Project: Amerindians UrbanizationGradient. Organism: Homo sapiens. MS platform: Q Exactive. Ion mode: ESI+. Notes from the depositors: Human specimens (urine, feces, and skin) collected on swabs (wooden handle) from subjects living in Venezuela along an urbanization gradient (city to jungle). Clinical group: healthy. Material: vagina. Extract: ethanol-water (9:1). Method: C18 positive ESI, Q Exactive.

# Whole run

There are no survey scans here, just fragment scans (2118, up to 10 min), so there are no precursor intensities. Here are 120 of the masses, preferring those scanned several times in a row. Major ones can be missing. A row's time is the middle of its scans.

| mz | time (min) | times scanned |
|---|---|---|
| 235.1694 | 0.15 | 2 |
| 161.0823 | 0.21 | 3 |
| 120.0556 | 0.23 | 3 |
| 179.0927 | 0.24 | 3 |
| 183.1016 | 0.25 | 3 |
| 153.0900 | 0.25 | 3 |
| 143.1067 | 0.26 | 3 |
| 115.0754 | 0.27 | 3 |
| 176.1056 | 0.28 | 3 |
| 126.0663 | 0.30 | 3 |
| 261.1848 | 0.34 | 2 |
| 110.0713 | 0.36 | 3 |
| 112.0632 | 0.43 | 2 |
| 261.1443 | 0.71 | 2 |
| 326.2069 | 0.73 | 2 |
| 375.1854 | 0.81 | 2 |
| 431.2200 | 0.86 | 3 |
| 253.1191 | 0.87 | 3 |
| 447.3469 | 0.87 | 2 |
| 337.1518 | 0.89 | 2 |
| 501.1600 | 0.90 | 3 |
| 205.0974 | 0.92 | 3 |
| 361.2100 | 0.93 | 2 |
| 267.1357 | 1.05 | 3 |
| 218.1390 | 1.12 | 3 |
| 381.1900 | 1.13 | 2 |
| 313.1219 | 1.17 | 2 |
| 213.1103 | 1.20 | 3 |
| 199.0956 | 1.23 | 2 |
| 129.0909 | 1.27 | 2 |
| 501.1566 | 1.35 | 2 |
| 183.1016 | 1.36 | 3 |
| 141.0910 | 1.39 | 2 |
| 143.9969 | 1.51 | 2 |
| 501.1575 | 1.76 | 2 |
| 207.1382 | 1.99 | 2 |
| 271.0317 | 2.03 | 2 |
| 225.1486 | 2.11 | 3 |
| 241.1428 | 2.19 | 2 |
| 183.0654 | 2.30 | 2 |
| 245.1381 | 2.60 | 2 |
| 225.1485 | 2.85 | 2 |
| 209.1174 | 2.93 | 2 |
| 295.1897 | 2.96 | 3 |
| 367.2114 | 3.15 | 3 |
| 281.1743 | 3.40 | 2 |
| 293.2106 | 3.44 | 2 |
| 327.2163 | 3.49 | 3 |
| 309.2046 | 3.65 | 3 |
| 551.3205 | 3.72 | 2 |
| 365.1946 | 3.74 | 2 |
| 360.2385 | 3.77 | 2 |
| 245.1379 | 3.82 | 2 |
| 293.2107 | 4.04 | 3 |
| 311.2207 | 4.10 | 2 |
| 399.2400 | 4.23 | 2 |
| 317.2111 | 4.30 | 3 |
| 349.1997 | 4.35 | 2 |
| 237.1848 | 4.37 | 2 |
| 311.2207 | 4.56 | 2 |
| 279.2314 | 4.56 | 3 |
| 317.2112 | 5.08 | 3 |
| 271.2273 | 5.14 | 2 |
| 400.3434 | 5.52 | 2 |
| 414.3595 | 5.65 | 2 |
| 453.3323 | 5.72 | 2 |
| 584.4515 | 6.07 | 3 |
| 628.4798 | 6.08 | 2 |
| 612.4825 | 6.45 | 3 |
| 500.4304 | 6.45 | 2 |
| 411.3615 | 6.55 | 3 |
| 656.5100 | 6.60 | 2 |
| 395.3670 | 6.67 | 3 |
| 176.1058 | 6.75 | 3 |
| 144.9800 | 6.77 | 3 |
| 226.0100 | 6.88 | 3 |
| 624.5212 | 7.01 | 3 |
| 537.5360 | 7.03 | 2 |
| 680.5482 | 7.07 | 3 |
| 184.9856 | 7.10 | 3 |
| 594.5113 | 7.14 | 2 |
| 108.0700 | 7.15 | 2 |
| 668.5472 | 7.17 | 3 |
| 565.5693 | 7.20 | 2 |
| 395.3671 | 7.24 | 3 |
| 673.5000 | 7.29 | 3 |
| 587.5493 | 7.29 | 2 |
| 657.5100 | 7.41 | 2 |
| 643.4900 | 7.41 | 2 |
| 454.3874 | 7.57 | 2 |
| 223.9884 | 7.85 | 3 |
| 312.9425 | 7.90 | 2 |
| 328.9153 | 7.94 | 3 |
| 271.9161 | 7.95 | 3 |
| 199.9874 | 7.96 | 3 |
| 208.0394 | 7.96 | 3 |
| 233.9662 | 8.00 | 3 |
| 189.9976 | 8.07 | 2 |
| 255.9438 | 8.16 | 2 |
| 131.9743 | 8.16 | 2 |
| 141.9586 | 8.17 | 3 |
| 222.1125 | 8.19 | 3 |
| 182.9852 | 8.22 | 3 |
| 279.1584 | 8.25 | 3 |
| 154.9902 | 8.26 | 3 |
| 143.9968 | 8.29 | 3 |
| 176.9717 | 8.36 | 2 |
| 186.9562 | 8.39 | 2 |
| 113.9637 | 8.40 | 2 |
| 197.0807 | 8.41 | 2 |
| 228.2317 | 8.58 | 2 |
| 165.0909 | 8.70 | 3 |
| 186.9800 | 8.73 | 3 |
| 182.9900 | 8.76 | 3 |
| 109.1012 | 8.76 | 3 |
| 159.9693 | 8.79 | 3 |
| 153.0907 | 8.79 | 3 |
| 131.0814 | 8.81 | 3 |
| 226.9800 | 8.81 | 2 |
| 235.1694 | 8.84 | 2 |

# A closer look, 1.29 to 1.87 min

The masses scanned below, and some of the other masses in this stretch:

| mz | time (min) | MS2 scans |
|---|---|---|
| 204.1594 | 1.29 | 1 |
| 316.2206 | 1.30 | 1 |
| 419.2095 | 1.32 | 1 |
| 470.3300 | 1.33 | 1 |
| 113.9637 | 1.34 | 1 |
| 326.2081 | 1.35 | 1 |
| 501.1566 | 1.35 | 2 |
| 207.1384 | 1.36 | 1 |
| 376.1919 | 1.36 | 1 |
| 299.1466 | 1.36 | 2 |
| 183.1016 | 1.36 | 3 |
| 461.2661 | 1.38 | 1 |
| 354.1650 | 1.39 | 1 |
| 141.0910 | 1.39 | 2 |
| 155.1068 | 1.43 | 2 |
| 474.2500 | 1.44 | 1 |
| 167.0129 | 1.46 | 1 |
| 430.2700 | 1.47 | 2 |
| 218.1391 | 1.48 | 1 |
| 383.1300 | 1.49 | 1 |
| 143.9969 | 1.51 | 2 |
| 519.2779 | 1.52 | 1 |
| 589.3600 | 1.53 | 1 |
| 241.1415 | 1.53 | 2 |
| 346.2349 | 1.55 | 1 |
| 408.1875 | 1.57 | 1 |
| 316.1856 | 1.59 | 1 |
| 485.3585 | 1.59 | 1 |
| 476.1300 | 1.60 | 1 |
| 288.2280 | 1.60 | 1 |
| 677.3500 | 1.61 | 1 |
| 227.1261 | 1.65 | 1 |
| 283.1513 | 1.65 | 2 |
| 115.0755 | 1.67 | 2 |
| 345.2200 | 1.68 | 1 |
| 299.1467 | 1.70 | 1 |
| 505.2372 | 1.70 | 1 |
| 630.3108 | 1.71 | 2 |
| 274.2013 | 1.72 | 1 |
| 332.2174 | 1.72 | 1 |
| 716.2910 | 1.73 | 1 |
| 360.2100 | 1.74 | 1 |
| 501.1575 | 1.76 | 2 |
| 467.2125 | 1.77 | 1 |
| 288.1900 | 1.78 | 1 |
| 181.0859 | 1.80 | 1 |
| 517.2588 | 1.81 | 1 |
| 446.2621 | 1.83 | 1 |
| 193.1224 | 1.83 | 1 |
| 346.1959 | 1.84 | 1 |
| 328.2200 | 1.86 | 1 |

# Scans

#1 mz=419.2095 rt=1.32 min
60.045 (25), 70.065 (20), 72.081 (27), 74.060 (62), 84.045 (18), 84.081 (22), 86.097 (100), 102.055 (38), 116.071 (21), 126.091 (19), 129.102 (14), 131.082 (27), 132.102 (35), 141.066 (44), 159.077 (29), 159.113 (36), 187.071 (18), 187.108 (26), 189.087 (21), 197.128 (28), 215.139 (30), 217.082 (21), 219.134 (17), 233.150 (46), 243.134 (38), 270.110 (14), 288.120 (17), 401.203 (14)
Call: Low-mass fragments fit 159.077 C6H11N2O3+, 141.066 C6H9N2O2+, 131.082 C5H11N2O2+, 116.071 C5H10NO2+, 102.055 C4H8NO2+, 86.097 C5H12N+, 84.081 C5H10N+, 84.045 C4H6NO+, 74.060 C3H8NO+, 72.081 C4H10N+, 70.065 C4H8N+, 60.045 C2H6NO+. Commonly read as 86.097 (leucine or isoleucine immonium), 84.081 (lysine or pipecolate immonium), 84.045 (glutamate or glutamine fragment), though other structures fit.

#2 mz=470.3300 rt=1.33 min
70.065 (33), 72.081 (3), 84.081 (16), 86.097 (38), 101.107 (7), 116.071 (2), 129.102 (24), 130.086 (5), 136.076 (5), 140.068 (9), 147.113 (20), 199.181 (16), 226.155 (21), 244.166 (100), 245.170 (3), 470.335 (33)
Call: Low-mass fragments fit 147.113 C6H15N2O2+, 136.076 C8H10NO+, 101.107 C5H13N2+, 86.097 C5H12N+, 84.081 C5H10N+, 70.065 C4H8N+. Commonly read as 86.097 (leucine or isoleucine immonium), 84.081 (lysine or pipecolate immonium), 70.065 (proline immonium), though other structures fit.

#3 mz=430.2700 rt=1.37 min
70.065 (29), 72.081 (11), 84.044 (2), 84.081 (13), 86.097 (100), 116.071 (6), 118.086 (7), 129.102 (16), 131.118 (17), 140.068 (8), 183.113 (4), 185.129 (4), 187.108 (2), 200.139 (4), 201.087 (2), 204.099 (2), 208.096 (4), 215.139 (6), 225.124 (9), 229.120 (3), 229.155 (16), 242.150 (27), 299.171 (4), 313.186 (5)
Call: Low-mass fragments fit 118.086 C5H12NO2+, 116.071 C5H10NO2+, 86.097 C5H12N+, 84.081 C5H10N+, 72.081 C4H10N+, 70.065 C4H8N+. Commonly read as 86.097 (leucine or isoleucine immonium), 70.065 (proline immonium), though other structures fit. Formula candidates: C24H36N3O4+ 0.24.

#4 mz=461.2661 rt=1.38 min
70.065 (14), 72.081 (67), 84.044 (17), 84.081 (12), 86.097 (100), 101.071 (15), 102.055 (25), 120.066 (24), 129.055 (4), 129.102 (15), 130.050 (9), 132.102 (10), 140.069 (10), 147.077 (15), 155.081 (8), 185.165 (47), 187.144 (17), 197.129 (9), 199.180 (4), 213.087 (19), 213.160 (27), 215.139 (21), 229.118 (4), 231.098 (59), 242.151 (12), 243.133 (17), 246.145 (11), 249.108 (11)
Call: Low-mass fragments fit 147.077 C5H11N2O3+, 130.050 C5H8NO3+, 120.066 C4H10NO3+, 102.055 C4H8NO2+, 101.071 C4H9N2O+, 86.097 C5H12N+, 84.081 C5H10N+, 84.044 C4H6NO+, 72.081 C4H10N+, 70.065 C4H8N+. Commonly read as 86.097 (leucine or isoleucine immonium), 84.044 (glutamate or glutamine fragment), though other structures fit. Formula candidates: C25H37N2O6+ 0.14.

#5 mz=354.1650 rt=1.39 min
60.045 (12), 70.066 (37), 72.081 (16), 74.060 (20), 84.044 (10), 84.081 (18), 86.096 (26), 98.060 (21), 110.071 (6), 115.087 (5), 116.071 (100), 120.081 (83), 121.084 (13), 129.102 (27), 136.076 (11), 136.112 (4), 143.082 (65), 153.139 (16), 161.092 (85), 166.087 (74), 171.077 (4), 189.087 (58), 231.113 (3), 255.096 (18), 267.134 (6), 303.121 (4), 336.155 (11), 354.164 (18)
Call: [M+H]+ of C16H23N3O6; probably Ser-Thr-Phe, CC(O)C(NC(=O)C(N)CO)C(=O)NC(Cc1ccccc1)C(=O)O or a near isomer. Confidence 0.74. Likely class: Polypeptides.
Peaks:
60.045 C2H6NO+
70.066 C4H8N+
72.081 C4H10N+
74.060 C3H8NO+
84.044 C4H6NO+
84.081 C5H10N+
86.096 C5H12N+
98.060 C5H8NO+
110.071 C5H8N3+
115.087 C5H11N2O+
116.071 C5H10NO2+
120.081 C8H10N+
129.102 C6H13N2O+
136.076 C8H10NO+
143.082 C6H11N2O2+
153.139 C9H17N2+
161.092 C6H13N2O3+
166.087 C9H12NO2+
171.077 C7H11N2O3+
189.087 C7H13N2O4+
267.134 C13H19N2O4+ (C3H5NO2 lost)
336.155 C16H22N3O5+ (H2O lost)
354.164 C16H24N3O6+ precursor

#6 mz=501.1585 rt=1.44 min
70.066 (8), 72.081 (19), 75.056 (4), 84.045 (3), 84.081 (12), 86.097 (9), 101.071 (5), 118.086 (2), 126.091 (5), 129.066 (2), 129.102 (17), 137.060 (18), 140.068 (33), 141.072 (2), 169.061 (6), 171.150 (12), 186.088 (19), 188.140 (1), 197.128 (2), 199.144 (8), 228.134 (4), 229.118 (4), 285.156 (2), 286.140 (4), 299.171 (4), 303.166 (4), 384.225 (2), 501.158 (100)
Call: Low-mass fragments fit 129.066 C5H9N2O2+, 118.086 C5H12NO2+, 101.071 C4H9N2O+, 86.097 C5H12N+, 84.081 C5H10N+, 84.045 C4H6NO+, 75.056 C2H7N2O+, 72.081 C4H10N+, 70.066 C4H8N+. Commonly read as 86.097 (leucine or isoleucine immonium), 84.081 (lysine or pipecolate immonium), 70.066 (proline immonium), though other structures fit.

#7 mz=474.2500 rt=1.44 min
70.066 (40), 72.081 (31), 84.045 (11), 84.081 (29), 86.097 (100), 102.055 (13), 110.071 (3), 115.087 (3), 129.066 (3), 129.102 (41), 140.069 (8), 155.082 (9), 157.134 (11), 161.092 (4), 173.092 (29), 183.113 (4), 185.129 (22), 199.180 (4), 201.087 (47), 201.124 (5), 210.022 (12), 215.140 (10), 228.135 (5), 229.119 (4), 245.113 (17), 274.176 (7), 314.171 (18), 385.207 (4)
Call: Low-mass fragments fit 102.055 C4H8NO2+, 86.097 C5H12N+, 84.081 C5H10N+, 84.045 C4H6NO+, 72.081 C4H10N+, 70.066 C4H8N+. Commonly read as 86.097 (leucine or isoleucine immonium), 84.081 (lysine or pipecolate immonium), 70.066 (proline immonium), though other structures fit.

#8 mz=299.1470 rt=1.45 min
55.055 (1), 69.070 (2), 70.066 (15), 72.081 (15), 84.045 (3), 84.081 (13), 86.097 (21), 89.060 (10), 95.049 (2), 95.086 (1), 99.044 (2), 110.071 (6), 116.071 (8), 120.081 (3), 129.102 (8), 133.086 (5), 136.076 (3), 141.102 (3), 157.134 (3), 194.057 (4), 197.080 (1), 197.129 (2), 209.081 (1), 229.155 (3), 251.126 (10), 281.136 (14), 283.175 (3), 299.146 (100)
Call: Losses from the precursor: H2O to 281.136. Formula candidates: C11H19N6O4+ 0.67. The first would be C11H18N6O4 as [M+H]+. Under C11H19N6O4+: assigned ions: 281.136 C11H17N6O3+, 251.126 C10H15N6O2+, 194.057 C8H8N3O3+, 157.134 C8H17N2O+, 141.102 C7H13N2O+, 136.076 C8H10NO+, 129.102 C6H13N2O+, 120.081 C8H10N+, 116.071 C5H10NO2+, 110.071 C5H8N3+, 99.044 C5H7O2+, 95.086 C7H11+, 95.049 C6H7O+, 89.060 C4H9O2+, 86.097 C5H12N+, 84.081 C5H10N+, 84.045 C4H6NO+, 72.081 C4H10N+, 70.066 C4H8N+, 69.070 C5H9+, 55.055 C4H7+.

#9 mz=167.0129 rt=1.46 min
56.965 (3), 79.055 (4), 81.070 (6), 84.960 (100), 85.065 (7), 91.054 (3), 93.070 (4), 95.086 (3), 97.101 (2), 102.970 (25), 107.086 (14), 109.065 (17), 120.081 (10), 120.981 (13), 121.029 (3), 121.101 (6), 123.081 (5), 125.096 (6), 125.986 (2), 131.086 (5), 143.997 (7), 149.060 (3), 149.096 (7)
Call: Likely calcium adduct ion: CaC5H7N2O2+. Confidence 0.54.

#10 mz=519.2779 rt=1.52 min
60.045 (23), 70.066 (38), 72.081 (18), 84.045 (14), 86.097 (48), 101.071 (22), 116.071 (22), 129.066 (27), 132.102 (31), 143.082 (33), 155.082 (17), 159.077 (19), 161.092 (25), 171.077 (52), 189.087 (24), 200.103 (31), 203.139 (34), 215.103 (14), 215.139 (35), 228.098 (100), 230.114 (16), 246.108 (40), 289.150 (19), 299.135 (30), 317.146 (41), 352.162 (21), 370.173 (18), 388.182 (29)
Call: Ion formula probably C21H39N6O9+. Confidence 0.53.
Peaks:
60.045 C2H6NO+
70.066 C4H8N+
72.081 C4H10N+
84.045 C4H6NO+
86.097 C5H12N+
101.071 C4H9N2O+
116.071 C5H10NO2+
129.066 C5H9N2O2+
132.102 C6H14NO2+
143.082 C6H11N2O2+
155.082 C7H11N2O2+
159.077 C6H11N2O3+
161.092 C6H13N2O3+
171.077 C7H11N2O3+
189.087 C7H13N2O4+
200.103 C8H14N3O3+
203.139 C9H19N2O3+
215.139 C10H19N2O3+
228.098 C9H14N3O4+
230.114 C9H16N3O4+
246.108 C9H16N3O5+
289.150 C11H21N4O5+
317.146 C12H21N4O6+
352.162 C14H26NO9+
370.173 C15H24N5O6+
388.182 C15H26N5O7+

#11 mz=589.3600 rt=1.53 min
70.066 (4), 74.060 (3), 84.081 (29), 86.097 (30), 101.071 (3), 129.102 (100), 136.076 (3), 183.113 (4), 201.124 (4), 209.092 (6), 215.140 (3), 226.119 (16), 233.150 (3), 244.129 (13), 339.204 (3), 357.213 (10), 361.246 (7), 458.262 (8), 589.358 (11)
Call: Low-mass fragments fit 86.097 C5H12N+, 84.081 C5H10N+. Commonly read as 86.097 (leucine or isoleucine immonium), 84.081 (lysine or pipecolate immonium), though other structures fit. Formula candidates: C31H49N4O7+ 0.10.

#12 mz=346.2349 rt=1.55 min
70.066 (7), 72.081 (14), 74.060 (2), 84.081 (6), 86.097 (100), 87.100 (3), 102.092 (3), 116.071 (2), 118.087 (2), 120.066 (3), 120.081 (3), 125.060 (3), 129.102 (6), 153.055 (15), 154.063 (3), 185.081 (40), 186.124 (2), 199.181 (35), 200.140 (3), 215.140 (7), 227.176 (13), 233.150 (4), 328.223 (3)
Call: Ion C16H32N3O5+, likely [M+H]+ of C16H31N3O5; structure open. Confidence 0.96. Likely class: Polypeptides.
Peaks:
70.066 C4H8N+
72.081 C4H10N+
84.081 C5H10N+
86.097 C5H12N+
129.102 C6H13N2O+
153.055 C8H9O3+
185.081 C9H13O4+
199.181 C11H23N2O+
215.140 C10H19N2O3+
227.176 C12H23N2O2+
233.150 C10H21N2O4+

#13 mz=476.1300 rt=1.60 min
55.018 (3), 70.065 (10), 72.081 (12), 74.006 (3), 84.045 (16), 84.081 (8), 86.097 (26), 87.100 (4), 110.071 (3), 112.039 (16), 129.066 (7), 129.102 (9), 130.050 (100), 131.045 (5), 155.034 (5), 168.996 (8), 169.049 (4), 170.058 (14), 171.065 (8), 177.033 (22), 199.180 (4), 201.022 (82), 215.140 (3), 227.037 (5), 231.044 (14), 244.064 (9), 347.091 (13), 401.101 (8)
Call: Ion C18H26N3O10S+, likely [M+H]+ of C18H25N3O10S; structure open. Confidence 0.97. Likely class: Carboxylic acids and derivatives.
Peaks:
70.065 C4H8N+
72.081 C4H10N+
84.045 C4H6NO+
84.081 C5H10N+
86.097 C5H12N+
112.039 C5H6NO2+
129.066 C5H9N2O2+
129.102 C6H13N2O+
130.050 C5H8NO3+
131.045 C4H7N2O3+
155.034 C7H7O4+
168.996 C7H5O3S+
170.058 C8H10O4+•
171.065 C8H11O4+
201.022 C8H9O4S+
227.037 C10H11O4S+
244.064 C10H14NO4S+
347.091 C13H19N2O7S+
401.101 C16H21N2O8S+ (C2H5NO2 lost)

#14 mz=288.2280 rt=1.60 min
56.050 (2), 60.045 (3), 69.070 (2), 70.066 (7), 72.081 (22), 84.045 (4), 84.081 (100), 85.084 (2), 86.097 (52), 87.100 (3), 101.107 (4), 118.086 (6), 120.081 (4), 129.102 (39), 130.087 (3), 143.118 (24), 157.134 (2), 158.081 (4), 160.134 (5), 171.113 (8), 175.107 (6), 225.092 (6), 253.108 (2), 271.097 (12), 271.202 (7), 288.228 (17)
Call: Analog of Lysyl-Isoleucine (CCC(C)C(NC(=O)C(N)CCCCN)C(=O)O); mass difference +28.0313, +C2H4. Likely C14H29N3O3, observed as [M+H]+. The formula is firmer than the structure.
Peaks:
56.050 C3H6N+
69.070 C5H9+
70.066 C4H8N+
72.081 C4H10N+
84.045 C4H6NO+
84.081 C5H10N+
86.097 C5H12N+
101.107 C5H13N2+
118.086 C5H12NO2+
129.102 C6H13N2O+
130.087 C6H12NO2+
143.118 C7H15N2O+
157.134 C8H17N2O+
158.081 C7H12NO3+
160.134 C8H18NO2+
171.113 C8H15N2O2+
175.107 C7H15N2O3+
271.202 C14H27N2O3+ (NH3 lost)
288.228 C14H30N3O3+ precursor

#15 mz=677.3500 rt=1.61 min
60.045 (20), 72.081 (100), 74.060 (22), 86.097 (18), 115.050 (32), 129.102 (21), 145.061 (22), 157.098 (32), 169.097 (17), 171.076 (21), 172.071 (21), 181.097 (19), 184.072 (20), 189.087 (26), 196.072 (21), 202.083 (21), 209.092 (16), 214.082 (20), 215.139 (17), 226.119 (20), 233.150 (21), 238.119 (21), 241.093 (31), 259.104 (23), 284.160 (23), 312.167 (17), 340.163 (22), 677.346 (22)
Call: Low-mass fragments fit 172.071 C6H10N3O3+, 171.076 C7H11N2O3+, 115.050 C4H7N2O2+, 86.097 C5H12N+, 74.060 C3H8NO+, 72.081 C4H10N+, 60.045 C2H6NO+.

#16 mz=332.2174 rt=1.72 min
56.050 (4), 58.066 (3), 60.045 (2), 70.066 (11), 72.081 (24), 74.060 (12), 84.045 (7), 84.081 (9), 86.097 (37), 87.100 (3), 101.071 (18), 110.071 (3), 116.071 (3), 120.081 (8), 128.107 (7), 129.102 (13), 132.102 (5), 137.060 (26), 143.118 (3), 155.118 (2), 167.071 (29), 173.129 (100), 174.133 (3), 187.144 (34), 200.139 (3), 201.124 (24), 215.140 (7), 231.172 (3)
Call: Ion C15H30N3O5+, likely [M+H]+ of C15H29N3O5; structure open. Confidence 0.84.
Candidates for C15H29N3O5 [M+H]+, with the chance of each:
Thr-Val-Leu, CC(C)CC(NC(=O)C(NC(=O)C(N)C(C)O)C(C)C)C(=O)O: 0.16
Thr-Val-Ile, CCC(C)C(NC(=O)C(NC(=O)C(N)C(C)O)C(C)C)C(=O)O: 0.09
none of these: 0.75
Peaks:
70.066 C4H8N+
72.081 C4H10N+
74.060 C3H8NO+
84.045 C4H6NO+
84.081 C5H10N+
86.097 C5H12N+
101.071 C4H9N2O+
120.081 C8H10N+
128.107 C7H14NO+
129.102 C6H13N2O+
132.102 C6H14NO2+
137.060 C8H9O2+
167.071 C9H11O3+
173.129 C8H17N2O2+
187.144 C9H19N2O2+
201.124 C9H17N2O3+
215.140 C10H19N2O3+

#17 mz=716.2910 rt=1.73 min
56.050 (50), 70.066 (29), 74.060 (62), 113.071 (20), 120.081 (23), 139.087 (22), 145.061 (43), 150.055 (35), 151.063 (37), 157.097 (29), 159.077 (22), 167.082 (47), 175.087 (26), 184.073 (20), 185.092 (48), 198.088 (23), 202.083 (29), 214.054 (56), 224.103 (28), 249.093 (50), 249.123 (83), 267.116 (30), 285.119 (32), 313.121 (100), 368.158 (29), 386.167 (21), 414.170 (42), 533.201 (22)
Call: Low-mass fragments fit 145.061 C5H9N2O3+, 120.081 C8H10N+, 113.071 C5H9N2O+, 74.060 C3H8NO+, 70.066 C4H8N+, 56.050 C3H6N+. Commonly read as 120.081 (phenylalanine immonium), 70.066 (proline immonium), though other structures fit.

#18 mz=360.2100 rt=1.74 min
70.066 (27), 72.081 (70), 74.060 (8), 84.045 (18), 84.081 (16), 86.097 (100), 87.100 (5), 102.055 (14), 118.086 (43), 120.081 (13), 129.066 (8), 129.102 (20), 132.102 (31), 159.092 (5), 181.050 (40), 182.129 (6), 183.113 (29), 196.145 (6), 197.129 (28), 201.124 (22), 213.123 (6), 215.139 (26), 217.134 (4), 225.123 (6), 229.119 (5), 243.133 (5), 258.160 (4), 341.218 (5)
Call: Ion C16H30N3O6+, likely [M+H]+ of C16H29N3O6; structure open. Confidence 0.96.
Peaks:
70.066 C4H8N+
72.081 C4H10N+
74.060 C3H8NO+
84.045 C4H6NO+
84.081 C5H10N+
86.097 C5H12N+
102.055 C4H8NO2+
118.086 C5H12NO2+
120.081 C8H10N+
129.066 C5H9N2O2+
129.102 C6H13N2O+
132.102 C6H14NO2+
159.092 C10H11N2+
181.050 C9H9O4+
182.129 C9H16N3O+
183.113 C9H15N2O2+
196.145 C10H18N3O+
197.129 C10H17N2O2+
201.124 C9H17N2O3+
213.123 C10H17N2O3+
215.139 C10H19N2O3+
217.134 C13H17N2O+
225.123 C11H17N2O3+
229.119 C10H17N2O4+
243.133 C11H19N2O4+
258.160 C15H20N3O+

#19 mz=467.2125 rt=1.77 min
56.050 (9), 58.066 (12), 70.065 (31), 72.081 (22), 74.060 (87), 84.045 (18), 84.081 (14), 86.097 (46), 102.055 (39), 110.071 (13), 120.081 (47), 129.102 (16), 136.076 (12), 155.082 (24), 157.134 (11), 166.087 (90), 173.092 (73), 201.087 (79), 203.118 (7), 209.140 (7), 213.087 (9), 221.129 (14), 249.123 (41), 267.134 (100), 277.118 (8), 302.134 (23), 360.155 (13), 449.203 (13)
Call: Ion C21H31N4O8+, likely [M+H]+ of C21H30N4O8; structure open. Confidence 1.00.
Candidates for C21H30N4O8 [M+H]+, with the chance of each:
CC(N)C(=O)NC(CCC(=O)O)C(=O)NC(C(=O)NC(Cc1ccccc1)C(=O)O)C(C)O: 0.46
none of these: 0.54
Peaks:
56.050 C3H6N+
58.066 C3H8N+
70.065 C4H8N+
72.081 C4H10N+
74.060 C3H8NO+
84.045 C4H6NO+
84.081 C5H10N+
86.097 C5H12N+
102.055 C4H8NO2+
110.071 C5H8N3+
120.081 C8H10N+
129.102 C6H13N2O+
136.076 C8H10NO+
155.082 C7H11N2O2+
157.134 C8H17N2O+
166.087 C9H12NO2+
173.092 C7H13N2O3+
201.087 C8H13N2O4+
203.118 C12H15N2O+
209.140 C10H17N4O+
213.087 C9H13N2O4+
221.129 C12H17N2O2+
249.123 C13H17N2O3+
267.134 C13H19N2O4+
277.118 C14H17N2O4+
302.134 C12H20N3O6+
360.155 C18H22N3O5+
449.203 C21H29N4O7+ (H2O lost)

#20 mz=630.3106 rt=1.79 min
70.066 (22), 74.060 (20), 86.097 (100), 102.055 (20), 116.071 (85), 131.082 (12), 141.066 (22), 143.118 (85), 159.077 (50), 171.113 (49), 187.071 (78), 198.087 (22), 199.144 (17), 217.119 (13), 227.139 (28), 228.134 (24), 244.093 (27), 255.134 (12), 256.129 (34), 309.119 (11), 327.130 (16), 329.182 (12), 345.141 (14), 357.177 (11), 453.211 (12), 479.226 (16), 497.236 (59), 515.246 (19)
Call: Ion C26H44N7O11+, likely [M+H]+ of C26H43N7O11; structure open. Confidence 0.99. Likely class: Polypeptides.
Peaks:
70.066 C4H8N+
74.060 C3H8NO+
86.097 C5H12N+
102.055 C4H8NO2+
116.071 C5H10NO2+
131.082 C5H11N2O2+
141.066 C6H9N2O2+
143.118 C7H15N2O+
159.077 C6H11N2O3+
171.113 C8H15N2O2+
187.071 C7H11N2O4+
198.087 C8H12N3O3+
199.144 C10H19N2O2+
227.139 C11H19N2O3+
228.134 C10H18N3O3+

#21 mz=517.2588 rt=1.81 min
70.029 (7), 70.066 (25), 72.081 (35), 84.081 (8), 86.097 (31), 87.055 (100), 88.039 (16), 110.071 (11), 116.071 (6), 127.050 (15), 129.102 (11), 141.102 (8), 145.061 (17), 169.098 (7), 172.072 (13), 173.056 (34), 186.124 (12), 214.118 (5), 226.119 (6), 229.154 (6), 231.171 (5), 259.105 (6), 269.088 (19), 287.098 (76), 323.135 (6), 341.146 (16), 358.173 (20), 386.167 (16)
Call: Low-mass fragments fit 173.056 C6H9N2O4+, 145.061 C5H9N2O3+, 127.050 C5H7N2O2+, 116.071 C5H10NO2+, 88.039 C3H6NO2+, 87.055 C3H7N2O+, 86.097 C5H12N+, 84.081 C5H10N+, 72.081 C4H10N+, 70.066 C4H8N+, 70.029 C3H4NO+. Commonly read as 86.097 (leucine or isoleucine immonium), 70.066 (proline immonium), though other structures fit.

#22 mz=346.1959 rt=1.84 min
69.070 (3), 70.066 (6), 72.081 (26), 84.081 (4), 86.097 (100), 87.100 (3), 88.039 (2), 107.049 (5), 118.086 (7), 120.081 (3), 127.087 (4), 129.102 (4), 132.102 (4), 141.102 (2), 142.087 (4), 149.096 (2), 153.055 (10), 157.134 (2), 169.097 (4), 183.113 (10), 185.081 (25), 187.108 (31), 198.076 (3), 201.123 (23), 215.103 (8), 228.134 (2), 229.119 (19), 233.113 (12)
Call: Ion C15H28N3O6+, likely [M+H]+ of C15H27N3O6; structure open. Confidence 0.97. Likely class: Polypeptides.
Candidates for C15H27N3O6 [M+H]+, with the chance of each:
Ile-Asp-Val, CCC(C)C(N)C(=O)NC(CC(=O)O)C(=O)NC(C(=O)O)C(C)C: 0.48
Leu-Asp-Val, CC(C)CC(N)C(=O)NC(CC(=O)O)C(=O)NC(C(=O)O)C(C)C: 0.17
none of these: 0.35
Peaks:
70.066 C4H8N+
72.081 C4H10N+
86.097 C5H12N+
107.049 C7H7O+
118.086 C5H12NO2+
127.087 C6H11N2O+
129.102 C6H13N2O+
142.087 C7H12NO2+
153.055 C8H9O3+
169.097 C8H13N2O2+
183.113 C9H15N2O2+
185.081 C9H13O4+
187.108 C8H15N2O3+
201.123 C9H17N2O3+
215.103 C9H15N2O4+
229.119 C10H17N2O4+
233.113 C9H17N2O5+

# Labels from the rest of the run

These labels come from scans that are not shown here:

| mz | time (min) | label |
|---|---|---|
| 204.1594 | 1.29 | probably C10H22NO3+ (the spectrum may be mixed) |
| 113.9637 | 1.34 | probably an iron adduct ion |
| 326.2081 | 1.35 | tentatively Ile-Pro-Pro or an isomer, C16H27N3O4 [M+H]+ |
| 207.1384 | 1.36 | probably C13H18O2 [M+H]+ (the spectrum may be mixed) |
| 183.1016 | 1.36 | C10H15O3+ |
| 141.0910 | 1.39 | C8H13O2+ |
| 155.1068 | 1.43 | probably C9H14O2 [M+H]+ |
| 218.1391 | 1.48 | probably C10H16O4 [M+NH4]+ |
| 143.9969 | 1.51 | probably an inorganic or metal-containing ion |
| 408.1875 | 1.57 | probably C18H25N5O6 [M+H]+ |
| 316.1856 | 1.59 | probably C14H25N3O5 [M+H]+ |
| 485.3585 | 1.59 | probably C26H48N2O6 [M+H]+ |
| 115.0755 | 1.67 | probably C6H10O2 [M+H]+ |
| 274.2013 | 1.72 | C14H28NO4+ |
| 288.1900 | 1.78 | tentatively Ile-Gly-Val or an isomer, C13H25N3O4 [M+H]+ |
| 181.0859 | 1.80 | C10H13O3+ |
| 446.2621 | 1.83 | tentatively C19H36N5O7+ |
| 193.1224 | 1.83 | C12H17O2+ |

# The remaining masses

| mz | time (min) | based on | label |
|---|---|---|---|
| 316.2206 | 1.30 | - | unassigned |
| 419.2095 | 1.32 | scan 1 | unassigned |
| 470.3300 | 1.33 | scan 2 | unassigned |
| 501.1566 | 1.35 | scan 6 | unassigned |
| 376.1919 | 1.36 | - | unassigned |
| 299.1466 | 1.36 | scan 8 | unassigned |
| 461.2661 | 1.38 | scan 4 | unassigned |
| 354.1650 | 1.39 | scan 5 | likely Ser-Thr-Phe or an isomer, C16H23N3O6 [M+H]+ |
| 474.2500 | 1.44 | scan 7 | unassigned |
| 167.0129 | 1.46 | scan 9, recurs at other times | probably a calcium adduct ion (perhaps background, or a peak's tail) |
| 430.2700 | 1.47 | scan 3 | unassigned |
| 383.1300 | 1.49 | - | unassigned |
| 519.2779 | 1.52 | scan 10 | tentatively C21H39N6O9+ |
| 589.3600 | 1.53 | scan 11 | unassigned |
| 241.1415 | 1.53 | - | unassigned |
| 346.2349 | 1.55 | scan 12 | probably C16H31N3O5 [M+H]+ |
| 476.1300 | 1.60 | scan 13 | probably C18H25N3O10S [M+H]+ |
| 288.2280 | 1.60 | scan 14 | probably C14H29N3O3 [M+H]+ |
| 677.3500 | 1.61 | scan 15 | unassigned |
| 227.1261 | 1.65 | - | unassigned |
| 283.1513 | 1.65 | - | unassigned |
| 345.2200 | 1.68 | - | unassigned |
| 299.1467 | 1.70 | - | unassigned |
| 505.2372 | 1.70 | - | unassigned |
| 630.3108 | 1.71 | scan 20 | probably C26H43N7O11 [M+H]+ |
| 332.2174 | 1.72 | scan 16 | probably C15H29N3O5 [M+H]+ |
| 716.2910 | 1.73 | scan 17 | unassigned |
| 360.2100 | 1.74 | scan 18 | probably C16H29N3O6 [M+H]+ |
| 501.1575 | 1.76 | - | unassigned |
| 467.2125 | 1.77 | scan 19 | probably C21H30N4O8 [M+H]+ |
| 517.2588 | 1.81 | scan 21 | unassigned |
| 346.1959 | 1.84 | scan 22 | probably C15H27N3O6 [M+H]+ |
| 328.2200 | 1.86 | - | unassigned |